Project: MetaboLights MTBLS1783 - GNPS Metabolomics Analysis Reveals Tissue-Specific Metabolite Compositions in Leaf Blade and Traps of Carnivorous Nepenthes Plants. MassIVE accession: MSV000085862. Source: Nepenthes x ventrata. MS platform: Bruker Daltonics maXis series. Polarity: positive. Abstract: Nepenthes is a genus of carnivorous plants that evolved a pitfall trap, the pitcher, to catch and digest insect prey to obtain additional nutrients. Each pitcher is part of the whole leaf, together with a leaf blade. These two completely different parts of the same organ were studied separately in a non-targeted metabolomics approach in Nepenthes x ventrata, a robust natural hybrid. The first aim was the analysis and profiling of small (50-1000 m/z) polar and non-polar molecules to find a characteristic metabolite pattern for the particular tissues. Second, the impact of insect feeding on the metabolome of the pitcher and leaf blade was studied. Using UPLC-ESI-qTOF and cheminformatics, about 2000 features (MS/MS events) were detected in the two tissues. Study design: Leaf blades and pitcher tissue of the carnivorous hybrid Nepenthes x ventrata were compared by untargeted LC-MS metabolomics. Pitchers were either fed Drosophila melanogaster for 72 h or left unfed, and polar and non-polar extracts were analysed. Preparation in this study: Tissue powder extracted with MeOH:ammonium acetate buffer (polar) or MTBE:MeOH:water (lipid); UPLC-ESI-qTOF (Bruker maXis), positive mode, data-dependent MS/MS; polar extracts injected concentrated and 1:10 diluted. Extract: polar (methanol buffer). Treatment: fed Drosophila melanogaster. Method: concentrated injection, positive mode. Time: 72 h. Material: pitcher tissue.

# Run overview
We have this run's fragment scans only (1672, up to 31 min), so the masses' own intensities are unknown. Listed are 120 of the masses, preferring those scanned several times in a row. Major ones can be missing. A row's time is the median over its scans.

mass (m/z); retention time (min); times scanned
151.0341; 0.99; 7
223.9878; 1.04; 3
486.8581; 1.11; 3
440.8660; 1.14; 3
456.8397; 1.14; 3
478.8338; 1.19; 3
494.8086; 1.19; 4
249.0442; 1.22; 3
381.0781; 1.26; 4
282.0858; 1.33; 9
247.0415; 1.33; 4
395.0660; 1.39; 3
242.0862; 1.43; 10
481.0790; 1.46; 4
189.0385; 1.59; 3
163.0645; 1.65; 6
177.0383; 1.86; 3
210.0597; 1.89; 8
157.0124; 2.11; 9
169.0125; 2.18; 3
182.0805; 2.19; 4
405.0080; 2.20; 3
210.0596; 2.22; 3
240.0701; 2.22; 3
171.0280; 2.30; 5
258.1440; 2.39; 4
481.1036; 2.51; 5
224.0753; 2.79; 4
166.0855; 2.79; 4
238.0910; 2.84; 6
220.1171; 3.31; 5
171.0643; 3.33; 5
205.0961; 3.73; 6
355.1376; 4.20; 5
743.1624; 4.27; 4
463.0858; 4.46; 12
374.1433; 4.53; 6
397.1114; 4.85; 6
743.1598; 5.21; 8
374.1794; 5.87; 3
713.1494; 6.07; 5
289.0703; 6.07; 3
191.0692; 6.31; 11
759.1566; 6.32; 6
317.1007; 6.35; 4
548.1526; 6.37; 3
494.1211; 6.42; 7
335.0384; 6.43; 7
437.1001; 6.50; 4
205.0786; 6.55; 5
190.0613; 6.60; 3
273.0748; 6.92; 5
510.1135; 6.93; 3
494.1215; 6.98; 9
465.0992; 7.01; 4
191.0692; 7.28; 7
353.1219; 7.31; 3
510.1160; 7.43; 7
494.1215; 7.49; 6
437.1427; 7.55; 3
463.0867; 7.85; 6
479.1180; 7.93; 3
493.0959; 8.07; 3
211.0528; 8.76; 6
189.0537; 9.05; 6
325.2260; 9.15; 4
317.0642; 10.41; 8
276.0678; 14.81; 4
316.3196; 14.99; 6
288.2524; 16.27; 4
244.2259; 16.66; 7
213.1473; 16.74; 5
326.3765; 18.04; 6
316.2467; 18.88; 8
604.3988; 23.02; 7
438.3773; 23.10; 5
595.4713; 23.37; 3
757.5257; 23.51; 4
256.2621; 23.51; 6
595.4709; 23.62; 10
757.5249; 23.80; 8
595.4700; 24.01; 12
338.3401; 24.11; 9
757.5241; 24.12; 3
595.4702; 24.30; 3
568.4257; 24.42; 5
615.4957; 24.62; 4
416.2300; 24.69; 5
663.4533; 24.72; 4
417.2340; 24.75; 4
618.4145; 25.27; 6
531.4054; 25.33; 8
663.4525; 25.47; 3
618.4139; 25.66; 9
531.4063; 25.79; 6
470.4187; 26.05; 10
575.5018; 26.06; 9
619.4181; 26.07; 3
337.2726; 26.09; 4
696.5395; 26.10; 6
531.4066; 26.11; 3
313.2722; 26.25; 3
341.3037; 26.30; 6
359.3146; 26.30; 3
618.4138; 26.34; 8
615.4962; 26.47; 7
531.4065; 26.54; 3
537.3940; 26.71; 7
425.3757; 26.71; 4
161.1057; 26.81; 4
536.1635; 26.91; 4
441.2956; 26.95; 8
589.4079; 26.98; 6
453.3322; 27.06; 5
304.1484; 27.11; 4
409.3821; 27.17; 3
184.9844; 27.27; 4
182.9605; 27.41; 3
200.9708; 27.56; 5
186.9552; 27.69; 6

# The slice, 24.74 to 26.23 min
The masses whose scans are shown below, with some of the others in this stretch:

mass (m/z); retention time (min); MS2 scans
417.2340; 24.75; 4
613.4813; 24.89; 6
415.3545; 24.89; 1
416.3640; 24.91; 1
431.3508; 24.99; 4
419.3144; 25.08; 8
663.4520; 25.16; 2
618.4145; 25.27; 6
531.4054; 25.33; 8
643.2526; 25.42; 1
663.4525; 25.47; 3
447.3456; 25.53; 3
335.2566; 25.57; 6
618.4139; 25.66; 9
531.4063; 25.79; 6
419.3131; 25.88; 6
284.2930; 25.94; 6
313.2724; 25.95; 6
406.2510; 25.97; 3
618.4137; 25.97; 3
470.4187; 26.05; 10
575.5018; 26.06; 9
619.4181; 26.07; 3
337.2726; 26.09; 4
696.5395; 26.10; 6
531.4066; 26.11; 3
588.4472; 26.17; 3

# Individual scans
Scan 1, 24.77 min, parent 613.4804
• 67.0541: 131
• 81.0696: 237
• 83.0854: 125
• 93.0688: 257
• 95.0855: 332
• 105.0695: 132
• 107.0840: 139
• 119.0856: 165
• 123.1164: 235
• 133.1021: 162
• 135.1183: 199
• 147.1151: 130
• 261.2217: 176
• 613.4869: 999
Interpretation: [M+H]+ of C39H64O5. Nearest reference: DG 36:6; the fit is partial. (diacylglycerol).
Peak formulas, by exact mass:
m/z 67.0541 C5H7+
m/z 81.0696 C6H9+
m/z 83.0854 C6H11+
m/z 93.0688 C7H9+
m/z 95.0855 C7H11+
m/z 105.0695 C8H9+
m/z 119.0856 C9H11+
m/z 123.1164 C9H15+
m/z 261.2217 C18H29O+
m/z 613.4869 C39H65O5+ precursor

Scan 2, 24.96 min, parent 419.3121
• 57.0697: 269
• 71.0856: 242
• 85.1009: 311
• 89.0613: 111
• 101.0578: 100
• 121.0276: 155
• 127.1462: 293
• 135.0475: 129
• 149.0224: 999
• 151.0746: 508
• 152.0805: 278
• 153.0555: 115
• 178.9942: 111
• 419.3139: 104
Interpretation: Composition C26H43O4+; not identified further. (p = 0.97). Class: Benzene and substituted derivatives.
Peak formulas, by exact mass:
m/z 57.0697 C4H9+
m/z 71.0856 C5H11+
m/z 85.1009 C6H13+
m/z 121.0276 C7H5O2+
m/z 149.0224 C8H5O3+
m/z 151.0746 C9H11O2+
m/z 419.3139 C26H43O4+ precursor

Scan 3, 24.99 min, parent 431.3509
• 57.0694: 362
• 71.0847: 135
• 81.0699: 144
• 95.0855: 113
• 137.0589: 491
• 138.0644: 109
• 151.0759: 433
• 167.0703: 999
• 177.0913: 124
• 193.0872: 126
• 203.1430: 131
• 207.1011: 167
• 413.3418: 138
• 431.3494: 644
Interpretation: Tentative composition C28H47O3+. (p = 0.78).
Peak formulas, by exact mass:
m/z 57.0694 C4H9+
m/z 71.0847 C5H11+
m/z 81.0699 C6H9+
m/z 95.0855 C7H11+
m/z 137.0589 C8H9O2+
m/z 151.0759 C9H11O2+
m/z 167.0703 C9H11O3+
m/z 177.0913 C11H13O2+
m/z 203.1430 C14H19O+
m/z 207.1011 C12H15O3+
m/z 413.3418 C28H45O2+ (H2O lost)
m/z 431.3494 C28H47O3+ precursor

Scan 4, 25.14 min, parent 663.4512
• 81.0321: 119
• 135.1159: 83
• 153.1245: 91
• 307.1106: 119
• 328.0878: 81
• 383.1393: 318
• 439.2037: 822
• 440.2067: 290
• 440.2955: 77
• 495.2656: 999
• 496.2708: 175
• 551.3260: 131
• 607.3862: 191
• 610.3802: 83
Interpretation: Tentative: Tris(2,4-di-tert-butylphenyl)phosphate (C42H63O4P, [M+H]+), CC(C)(C)c1ccc(OP(=O)(Oc2ccc(C(C)(C)C)cc2C(C)(C)C)Oc2ccc(C(C)(C)C)cc2C(C)(C)C)c(C(C)(C)C)c1, or a close isomer. Compound class: Organic phosphoric acids and derivatives.
Peak formulas, by exact mass:
m/z 383.1393 C22H24O4P+
m/z 439.2037 C26H32O4P+
m/z 495.2656 C30H40O4P+
m/z 551.3260 C34H48O4P+

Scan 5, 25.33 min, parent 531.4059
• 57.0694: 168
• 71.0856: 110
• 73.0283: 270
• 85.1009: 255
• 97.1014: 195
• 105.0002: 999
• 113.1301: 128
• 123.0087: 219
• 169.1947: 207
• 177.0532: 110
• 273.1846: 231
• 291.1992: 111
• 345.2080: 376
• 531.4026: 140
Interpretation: C30H58O5S, [M+H]+: C(CCCCCCC)CCCCOC(=O)CCSCCC(=O)OCCCCCCC(O)CCCCC or an isomer (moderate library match). The spectrum does not place double bonds or branches. Compound class: Carboxylic acids and derivatives.
Peak formulas, by exact mass:
m/z 71.0856 C5H11+
m/z 73.0283 C3H5O2+
m/z 85.1009 C6H13+
m/z 97.1014 C7H13+
m/z 105.0002 C3H5O2S+
m/z 169.1947 C12H25+
m/z 273.1846 C18H25O2+
m/z 291.1992 C15H31O3S+
m/z 345.2080 C18H33O4S+
m/z 531.4026 C30H59O5S+ precursor

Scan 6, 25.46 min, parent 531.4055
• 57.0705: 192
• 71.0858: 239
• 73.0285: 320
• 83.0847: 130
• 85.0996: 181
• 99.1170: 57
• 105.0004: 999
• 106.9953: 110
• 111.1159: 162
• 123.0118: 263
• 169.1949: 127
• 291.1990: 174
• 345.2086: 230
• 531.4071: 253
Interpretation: Level 3: C30H58O5S | [M+H]+ | CCCCCCCCCCCCOC(=O)CCSCCC(=O)OCCCCCCC(O)CCCCC or isomer The spectrum does not place double bonds or branches. Compound class: Organic acids and derivatives / Carboxylic acids and derivatives.
Peak formulas, by exact mass:
m/z 71.0858 C5H11+
m/z 73.0285 C3H5O2+
m/z 83.0847 C6H11+
m/z 99.1170 C7H15+
m/z 105.0004 C3H5O2S+
m/z 111.1159 C8H15+
m/z 169.1949 C12H25+
m/z 291.1990 C15H31O3S+
m/z 345.2086 C18H33O4S+
m/z 531.4071 C30H59O5S+ precursor

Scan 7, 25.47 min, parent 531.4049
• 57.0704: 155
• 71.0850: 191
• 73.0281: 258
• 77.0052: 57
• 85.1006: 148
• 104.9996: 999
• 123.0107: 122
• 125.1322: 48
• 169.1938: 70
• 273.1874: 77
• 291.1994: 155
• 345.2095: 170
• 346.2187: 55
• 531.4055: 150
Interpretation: C30H58O5S, [M+H]+: CCCCCCCCCCCCOC(=O)CCSCCC(=O)OCCCCCCC(O)CCCCC or an isomer (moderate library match). The spectrum does not place double bonds or branches. (Organic acids and derivatives / Carboxylic acids and derivatives).
Peak formulas, by exact mass:
m/z 71.0850 C5H11+
m/z 73.0281 C3H5O2+
m/z 77.0052 C2H5OS+
m/z 85.1006 C6H13+
m/z 104.9996 C3H5O2S+
m/z 123.0107 C3H7O3S+
m/z 125.1322 C9H17+
m/z 169.1938 C12H25+
m/z 273.1874 C15H29O2S+
m/z 291.1994 C15H31O3S+
m/z 345.2095 C18H33O4S+
m/z 531.4055 C30H59O5S+ precursor

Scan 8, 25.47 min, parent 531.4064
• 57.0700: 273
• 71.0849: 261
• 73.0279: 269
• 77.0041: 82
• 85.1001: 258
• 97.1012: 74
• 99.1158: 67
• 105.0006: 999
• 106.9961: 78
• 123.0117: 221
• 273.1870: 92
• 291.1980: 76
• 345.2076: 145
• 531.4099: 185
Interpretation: C30H58O5S, [M+H]+: CCCCCCCCCCCCOC(=O)CCSCCC(=O)OCCCCCCC(O)CCCCC or an isomer (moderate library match). Chain isomers are possible. (Organic acids and derivatives / Carboxylic acids and derivatives).
Peak formulas, by exact mass:
m/z 71.0849 C5H11+
m/z 73.0279 C3H5O2+
m/z 85.1001 C6H13+
m/z 97.1012 C7H13+
m/z 99.1158 C7H15+
m/z 105.0006 C3H5O2S+
m/z 123.0117 C3H7O3S+
m/z 273.1870 C15H29O2S+
m/z 291.1980 C15H31O3S+
m/z 345.2076 C18H33O4S+
m/z 531.4099 C30H59O5S+ precursor

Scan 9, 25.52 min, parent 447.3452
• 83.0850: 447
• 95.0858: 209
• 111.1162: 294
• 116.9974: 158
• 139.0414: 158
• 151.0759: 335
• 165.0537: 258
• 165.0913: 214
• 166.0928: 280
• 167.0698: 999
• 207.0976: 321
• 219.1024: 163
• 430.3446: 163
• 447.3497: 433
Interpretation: Composition C28H47O4+; not identified further. (p = 0.98).
Peak formulas, by exact mass:
m/z 83.0850 C6H11+
m/z 95.0858 C7H11+
m/z 111.1162 C8H15+
m/z 151.0759 C9H11O2+
m/z 165.0537 C9H9O3+
m/z 165.0913 C10H13O2+
m/z 167.0698 C9H11O3+
m/z 430.3446 C28H46O3+•
m/z 447.3497 C28H47O4+ precursor

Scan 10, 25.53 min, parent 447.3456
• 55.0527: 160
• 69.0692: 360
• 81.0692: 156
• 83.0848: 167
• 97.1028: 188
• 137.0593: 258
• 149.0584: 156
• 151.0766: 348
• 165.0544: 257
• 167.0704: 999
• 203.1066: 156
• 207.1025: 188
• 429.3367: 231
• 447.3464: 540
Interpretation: Composition C28H47O4+; not identified further. (p = 0.96).
Peak formulas, by exact mass:
m/z 69.0692 C5H9+
m/z 81.0692 C6H9+
m/z 83.0848 C6H11+
m/z 137.0593 C8H9O2+
m/z 149.0584 C9H9O2+
m/z 165.0544 C9H9O3+
m/z 167.0704 C9H11O3+
m/z 203.1066 C13H15O2+
m/z 429.3367 C28H45O3+ (H2O lost)
m/z 447.3464 C28H47O4+ precursor

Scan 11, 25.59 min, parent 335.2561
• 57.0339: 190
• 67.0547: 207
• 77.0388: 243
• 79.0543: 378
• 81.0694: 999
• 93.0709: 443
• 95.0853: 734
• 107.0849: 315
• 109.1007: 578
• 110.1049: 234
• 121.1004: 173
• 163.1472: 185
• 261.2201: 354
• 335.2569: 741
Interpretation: Composition C21H35O3+; not identified further. (p = 1.00).
Peak formulas, by exact mass:
m/z 57.0339 C3H5O+
m/z 67.0547 C5H7+
m/z 77.0388 C6H5+
m/z 79.0543 C6H7+
m/z 81.0694 C6H9+
m/z 95.0853 C7H11+
m/z 107.0849 C8H11+
m/z 109.1007 C8H13+
m/z 121.1004 C9H13+
m/z 163.1472 C12H19+
m/z 261.2201 C18H29O+ (C3H6O2 lost)
m/z 335.2569 C21H35O3+ precursor

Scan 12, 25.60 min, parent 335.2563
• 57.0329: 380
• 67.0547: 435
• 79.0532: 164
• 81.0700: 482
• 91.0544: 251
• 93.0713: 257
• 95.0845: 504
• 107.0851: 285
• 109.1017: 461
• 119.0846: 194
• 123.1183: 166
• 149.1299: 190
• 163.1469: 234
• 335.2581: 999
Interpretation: Composition C21H35O3+; not identified further. (p = 1.00).
Peak formulas, by exact mass:
m/z 57.0329 C3H5O+
m/z 67.0547 C5H7+
m/z 79.0532 C6H7+
m/z 81.0700 C6H9+
m/z 91.0544 C7H7+
m/z 95.0845 C7H11+
m/z 107.0851 C8H11+
m/z 109.1017 C8H13+
m/z 119.0846 C9H11+
m/z 163.1469 C12H19+
m/z 335.2581 C21H35O3+ precursor

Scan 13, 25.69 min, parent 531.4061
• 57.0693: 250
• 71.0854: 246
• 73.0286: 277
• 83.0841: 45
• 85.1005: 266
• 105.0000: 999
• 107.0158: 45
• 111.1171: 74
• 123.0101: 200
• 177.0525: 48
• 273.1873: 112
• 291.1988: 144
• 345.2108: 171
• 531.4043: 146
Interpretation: [M+H]+ of C30H58O5S; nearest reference CCCCCCCCCCCCOC(=O)CCSCCC(=O)OCCCCCCC(O)CCCCC, or a close isomer. Chain isomers are possible. (Carboxylic acids and derivatives).
Peak formulas, by exact mass:
m/z 71.0854 C5H11+
m/z 73.0286 C3H5O2+
m/z 85.1005 C6H13+
m/z 105.0000 C3H5O2S+
m/z 111.1171 C8H15+
m/z 123.0101 C3H7O3S+
m/z 273.1873 C15H29O2S+
m/z 291.1988 C15H31O3S+
m/z 531.4043 C30H59O5S+ precursor

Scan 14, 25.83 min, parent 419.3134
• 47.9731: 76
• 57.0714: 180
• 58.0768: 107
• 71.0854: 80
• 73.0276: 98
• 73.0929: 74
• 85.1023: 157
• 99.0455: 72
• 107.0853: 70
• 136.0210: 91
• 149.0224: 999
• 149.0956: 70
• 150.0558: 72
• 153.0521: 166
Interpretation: Composition C26H43O4+; not identified further. (p = 1.00). Class: Benzene and substituted derivatives.
Candidates for C26H42O4 [M+H]+, with the chance of each:
Diisononyl phthalate, CC(C)CCCCCCOC(=O)c1ccccc1C(=O)OCCCCCCC(C)C: 7%
Maxacalcitol, C=C1C(=CC=C2CCCC3(C)C2CCC3C(C)OCCC(C)(C)O)CC(O)CC1O: 7%
CCCC(C)(C)CCCOC(=O)c1ccccc1C(=O)OCCCC(C)CC(C)C: 5%
bis(4,5-dimethylheptyl) benzene-1,2-dicarboxylate, CCC(C)C(C)CCCOC(=O)c1ccccc1C(=O)OCCCC(C)C(C)CC: 5%
CC(C)CCCCCCCCCCCCOC(=O)c1ccccc1C(=O)OC(C)C: 4%
none of these: 72%
Peak formulas, by exact mass:
m/z 71.0854 C5H11+
m/z 73.0276 C3H5O2+
m/z 107.0853 C8H11+
m/z 149.0224 C8H5O3+
m/z 149.0956 C10H13O+

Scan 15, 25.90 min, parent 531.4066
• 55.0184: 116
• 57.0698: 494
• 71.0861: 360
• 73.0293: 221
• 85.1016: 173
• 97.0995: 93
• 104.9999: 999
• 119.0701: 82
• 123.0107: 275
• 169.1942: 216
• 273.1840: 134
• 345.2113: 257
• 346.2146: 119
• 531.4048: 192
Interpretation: [M+H]+ of C30H58O5S; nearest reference CCCCCCCCCCCCOC(=O)CCSCCC(=O)OCCCCCCC(O)CCCCC, or a close isomer. Chain, branch and double-bond positions are not determined. Compound class: Carboxylic acids and derivatives.
Peak formulas, by exact mass:
m/z 71.0861 C5H11+
m/z 85.1016 C6H13+
m/z 104.9999 C3H5O2S+
m/z 123.0107 C3H7O3S+
m/z 169.1942 C12H25+
m/z 273.1840 C18H25O2+
m/z 531.4048 C30H59O5S+ precursor

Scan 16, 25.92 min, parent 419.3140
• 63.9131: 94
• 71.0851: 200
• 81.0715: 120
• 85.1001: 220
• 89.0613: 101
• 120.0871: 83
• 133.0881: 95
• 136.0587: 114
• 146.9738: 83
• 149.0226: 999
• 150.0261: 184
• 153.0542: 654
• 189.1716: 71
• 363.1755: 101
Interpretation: Composition C26H43O4+; not identified further. (p = 0.96). Class: Benzene and substituted derivatives.
Peak formulas, by exact mass:
m/z 71.0851 C5H11+
m/z 85.1001 C6H13+
m/z 149.0226 C8H5O3+
m/z 153.0542 C8H9O3+

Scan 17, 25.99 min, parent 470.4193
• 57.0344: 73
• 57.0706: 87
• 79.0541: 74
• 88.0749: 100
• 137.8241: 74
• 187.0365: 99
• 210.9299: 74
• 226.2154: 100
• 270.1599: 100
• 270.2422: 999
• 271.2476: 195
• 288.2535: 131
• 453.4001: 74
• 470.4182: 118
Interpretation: Composition C28H56NO4+; not identified further. (p = 0.90).
Peak formulas, by exact mass:
m/z 57.0706 C4H9+
m/z 79.0541 C6H7+
m/z 88.0749 C4H10NO+
m/z 226.2154 C14H28NO+
m/z 270.2422 C16H32NO2+
m/z 288.2535 C16H34NO3+
m/z 470.4182 C28H56NO4+ precursor

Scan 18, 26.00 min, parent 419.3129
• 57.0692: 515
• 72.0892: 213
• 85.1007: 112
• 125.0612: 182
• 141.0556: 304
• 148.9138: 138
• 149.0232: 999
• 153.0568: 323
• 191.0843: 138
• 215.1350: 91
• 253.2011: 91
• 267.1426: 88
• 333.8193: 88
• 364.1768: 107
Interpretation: Likely formula C26H42O4 ([M+H]+, ion C26H43O4+). (p = 0.90). Class: Benzene and substituted derivatives.
Candidates for C26H42O4 [M+H]+, with the chance of each:
Diisononyl phthalate, CC(C)CCCCCCOC(=O)c1ccccc1C(=O)OCCCCCCC(C)C: 7%
2-(16-methylheptadecoxycarbonyl)benzoic acid, CC(C)CCCCCCCCCCCCCCCOC(=O)c1ccccc1C(=O)O: 4%
Octyl decyl phthalate, CCCCCCCCCCOC(=O)c1ccccc1C(=O)OCCCCCCCC: 3%
none of these: 86%
Peak formulas, by exact mass:
m/z 57.0692 C4H9+
m/z 85.1007 C6H13+
m/z 149.0232 C8H5O3+
m/z 191.0843 C15H11+

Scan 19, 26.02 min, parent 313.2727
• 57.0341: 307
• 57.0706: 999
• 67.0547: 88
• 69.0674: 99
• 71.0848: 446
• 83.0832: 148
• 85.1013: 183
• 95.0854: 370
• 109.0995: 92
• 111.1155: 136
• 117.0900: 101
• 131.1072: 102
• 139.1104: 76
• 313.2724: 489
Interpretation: Composition C19H37O3+; not identified further. (p = 1.00). Class: Glycerolipids.
Peak formulas, by exact mass:
m/z 57.0341 C3H5O+
m/z 57.0706 C4H9+
m/z 67.0547 C5H7+
m/z 71.0848 C5H11+
m/z 85.1013 C6H13+
m/z 95.0854 C7H11+
m/z 111.1155 C8H15+
m/z 117.0900 C6H13O2+
m/z 131.1072 C7H15O2+
m/z 139.1104 C9H15O+
m/z 313.2724 C19H37O3+ precursor

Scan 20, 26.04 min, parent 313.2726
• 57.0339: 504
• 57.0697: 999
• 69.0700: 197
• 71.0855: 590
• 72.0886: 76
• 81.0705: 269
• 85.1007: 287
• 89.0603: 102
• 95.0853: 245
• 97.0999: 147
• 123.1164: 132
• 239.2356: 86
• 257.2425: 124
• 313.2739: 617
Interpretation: Composition C19H37O3+; not identified further. (p = 1.00). Class: Glycerolipids.
Peak formulas, by exact mass:
m/z 57.0339 C3H5O+
m/z 57.0697 C4H9+
m/z 69.0700 C5H9+
m/z 71.0855 C5H11+
m/z 81.0705 C6H9+
m/z 85.1007 C6H13+
m/z 95.0853 C7H11+
m/z 97.0999 C7H13+
m/z 123.1164 C9H15+
m/z 239.2356 C16H31O+ (C3H6O2 lost)
m/z 313.2739 C19H37O3+ precursor

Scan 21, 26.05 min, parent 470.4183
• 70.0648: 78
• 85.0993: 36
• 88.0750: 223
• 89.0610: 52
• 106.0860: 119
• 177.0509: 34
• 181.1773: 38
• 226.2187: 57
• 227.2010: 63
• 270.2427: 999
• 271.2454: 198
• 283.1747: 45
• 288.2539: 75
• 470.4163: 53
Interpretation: [M+H]+ of C28H55NO4; a weak lead is 2-[dodecanoyl(2-hydroxyethyl)amino]ethyl dodecanoate, CCCCCCCCCCCC(=O)OCCN(CCO)C(=O)CCCCCCCCCCC or something close to it. (p = 0.62). Class: Fatty Acyls. A better scan would help confirm this.
Peak formulas, by exact mass:
m/z 70.0648 C4H8N+
m/z 88.0750 C4H10NO+
m/z 106.0860 C4H12NO2+
m/z 227.2010 C14H27O2+
m/z 270.2427 C16H32NO2+
m/z 288.2539 C16H34NO3+
m/z 470.4163 C28H56NO4+ precursor

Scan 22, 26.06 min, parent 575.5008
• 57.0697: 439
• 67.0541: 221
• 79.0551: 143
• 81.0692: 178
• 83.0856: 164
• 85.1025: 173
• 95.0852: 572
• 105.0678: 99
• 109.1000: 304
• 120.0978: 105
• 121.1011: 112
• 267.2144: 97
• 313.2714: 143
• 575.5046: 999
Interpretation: Composition C37H67O4+; not identified further.

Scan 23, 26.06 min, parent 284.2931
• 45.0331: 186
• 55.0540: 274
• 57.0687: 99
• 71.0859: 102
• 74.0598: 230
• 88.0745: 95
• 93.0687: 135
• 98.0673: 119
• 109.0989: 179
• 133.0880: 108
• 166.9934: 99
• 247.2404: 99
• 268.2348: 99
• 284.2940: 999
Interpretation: Likely formula C18H37NO ([M+H]+, ion C18H38NO+).

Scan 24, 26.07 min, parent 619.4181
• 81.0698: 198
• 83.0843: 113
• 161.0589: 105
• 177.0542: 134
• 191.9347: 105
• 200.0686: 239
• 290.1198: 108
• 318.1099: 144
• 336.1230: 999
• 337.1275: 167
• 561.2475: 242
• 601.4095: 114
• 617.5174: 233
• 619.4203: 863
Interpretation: Tentative composition C36H59O8+.

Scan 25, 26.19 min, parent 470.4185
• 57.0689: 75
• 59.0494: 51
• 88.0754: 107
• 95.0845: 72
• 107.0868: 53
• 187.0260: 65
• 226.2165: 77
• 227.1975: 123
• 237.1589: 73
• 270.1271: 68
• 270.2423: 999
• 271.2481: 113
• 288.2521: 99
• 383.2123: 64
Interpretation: [M+H]+ of C28H55NO4; a weak lead is 2-[dodecanoyl(2-hydroxyethyl)amino]ethyl dodecanoate, CCCCCCCCCCCC(=O)OCCN(CCO)C(=O)CCCCCCCCCCC or something close to it. (p = 0.61). Class: Fatty Acyls.
Peak formulas, by exact mass:
m/z 57.0689 C4H9+
m/z 59.0494 C3H7O+
m/z 88.0754 C4H10NO+
m/z 95.0845 C7H11+
m/z 226.2165 C14H28NO+
m/z 270.2423 C16H32NO2+
m/z 288.2521 C16H34NO3+

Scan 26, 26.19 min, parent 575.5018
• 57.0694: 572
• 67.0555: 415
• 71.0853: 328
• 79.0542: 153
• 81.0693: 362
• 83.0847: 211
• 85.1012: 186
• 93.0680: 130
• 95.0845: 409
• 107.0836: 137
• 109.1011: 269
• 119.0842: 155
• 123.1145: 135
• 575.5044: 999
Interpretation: Tentative composition C37H67O4+. (p = 0.83).
Peak formulas, by exact mass:
m/z 57.0694 C4H9+
m/z 71.0853 C5H11+
m/z 79.0542 C6H7+
m/z 81.0693 C6H9+
m/z 83.0847 C6H11+
m/z 85.1012 C6H13+
m/z 95.0845 C7H11+
m/z 109.1011 C8H13+
m/z 119.0842 C9H11+
m/z 575.5044 C37H67O4+ precursor

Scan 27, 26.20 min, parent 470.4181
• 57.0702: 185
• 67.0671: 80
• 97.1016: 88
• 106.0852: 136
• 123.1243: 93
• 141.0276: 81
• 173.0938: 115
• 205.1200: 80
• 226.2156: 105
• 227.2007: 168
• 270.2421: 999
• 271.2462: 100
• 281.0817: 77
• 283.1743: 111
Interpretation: Composition C28H56NO4+; not identified further. (p = 0.95).
Candidates for C28H55NO4 [M+H]+, with the chance of each:
2-[dodecanoyl(2-hydroxyethyl)amino]ethyl dodecanoate, CCCCCCCCCCCC(=O)OCCN(CCO)C(=O)CCCCCCCCCCC: 15%
none of these: 85%
Peak formulas, by exact mass:
m/z 57.0702 C4H9+
m/z 97.1016 C7H13+
m/z 106.0852 C4H12NO2+
m/z 226.2156 C14H28NO+
m/z 227.2007 C14H27O2+
m/z 270.2421 C16H32NO2+

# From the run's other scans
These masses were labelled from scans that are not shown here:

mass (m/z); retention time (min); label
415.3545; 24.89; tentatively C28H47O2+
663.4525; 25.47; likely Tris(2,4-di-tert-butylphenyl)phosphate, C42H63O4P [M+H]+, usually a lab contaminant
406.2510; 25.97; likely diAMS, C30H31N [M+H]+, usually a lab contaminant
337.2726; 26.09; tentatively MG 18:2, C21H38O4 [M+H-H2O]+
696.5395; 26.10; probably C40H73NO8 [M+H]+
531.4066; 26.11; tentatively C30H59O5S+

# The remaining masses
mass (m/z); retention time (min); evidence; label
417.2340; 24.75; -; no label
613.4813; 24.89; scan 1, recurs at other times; tentatively DG 36:6 or an isomer, C39H64O5 [M+H]+ (perhaps background, or a peak's tail)
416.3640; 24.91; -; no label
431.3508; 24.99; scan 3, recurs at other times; tentatively C28H47O3+ (perhaps background, or a peak's tail)
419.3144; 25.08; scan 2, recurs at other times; C26H43O4+ (perhaps background, or a peak's tail)
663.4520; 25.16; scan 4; tentatively Tris(2,4-di-tert-butylphenyl)phosphate or an isomer, C42H63O4P [M+H]+, usually a lab contaminant
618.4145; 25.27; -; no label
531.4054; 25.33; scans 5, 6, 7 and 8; tentatively CCCCCCCCCCCCOC(=O)CCSCCC(=O)OCCCCCCC(O)CCCCC or an isomer, C30H58O5S [M+H]+, usually a lab contaminant
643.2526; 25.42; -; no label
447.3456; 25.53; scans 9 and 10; C28H47O4+
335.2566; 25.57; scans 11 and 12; C21H35O3+
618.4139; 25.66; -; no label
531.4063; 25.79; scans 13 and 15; tentatively CCCCCCCCCCCCOC(=O)CCSCCC(=O)OCCCCCCC(O)CCCCC or an isomer, C30H58O5S [M+H]+, usually a lab contaminant
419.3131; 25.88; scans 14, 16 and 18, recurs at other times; probably C26H42O4 [M+H]+ (perhaps background, or a peak's tail)
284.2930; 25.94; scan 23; probably C18H37NO [M+H]+
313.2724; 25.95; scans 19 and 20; C19H37O3+
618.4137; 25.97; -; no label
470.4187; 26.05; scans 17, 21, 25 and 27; tentatively 2-[dodecanoyl(2-hydroxyethyl)amino]ethyl dodecanoate or an isomer, C28H55NO4 [M+H]+, usually a lab contaminant
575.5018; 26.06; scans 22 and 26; probably C37H67O4+
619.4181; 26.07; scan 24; tentatively C36H59O8+
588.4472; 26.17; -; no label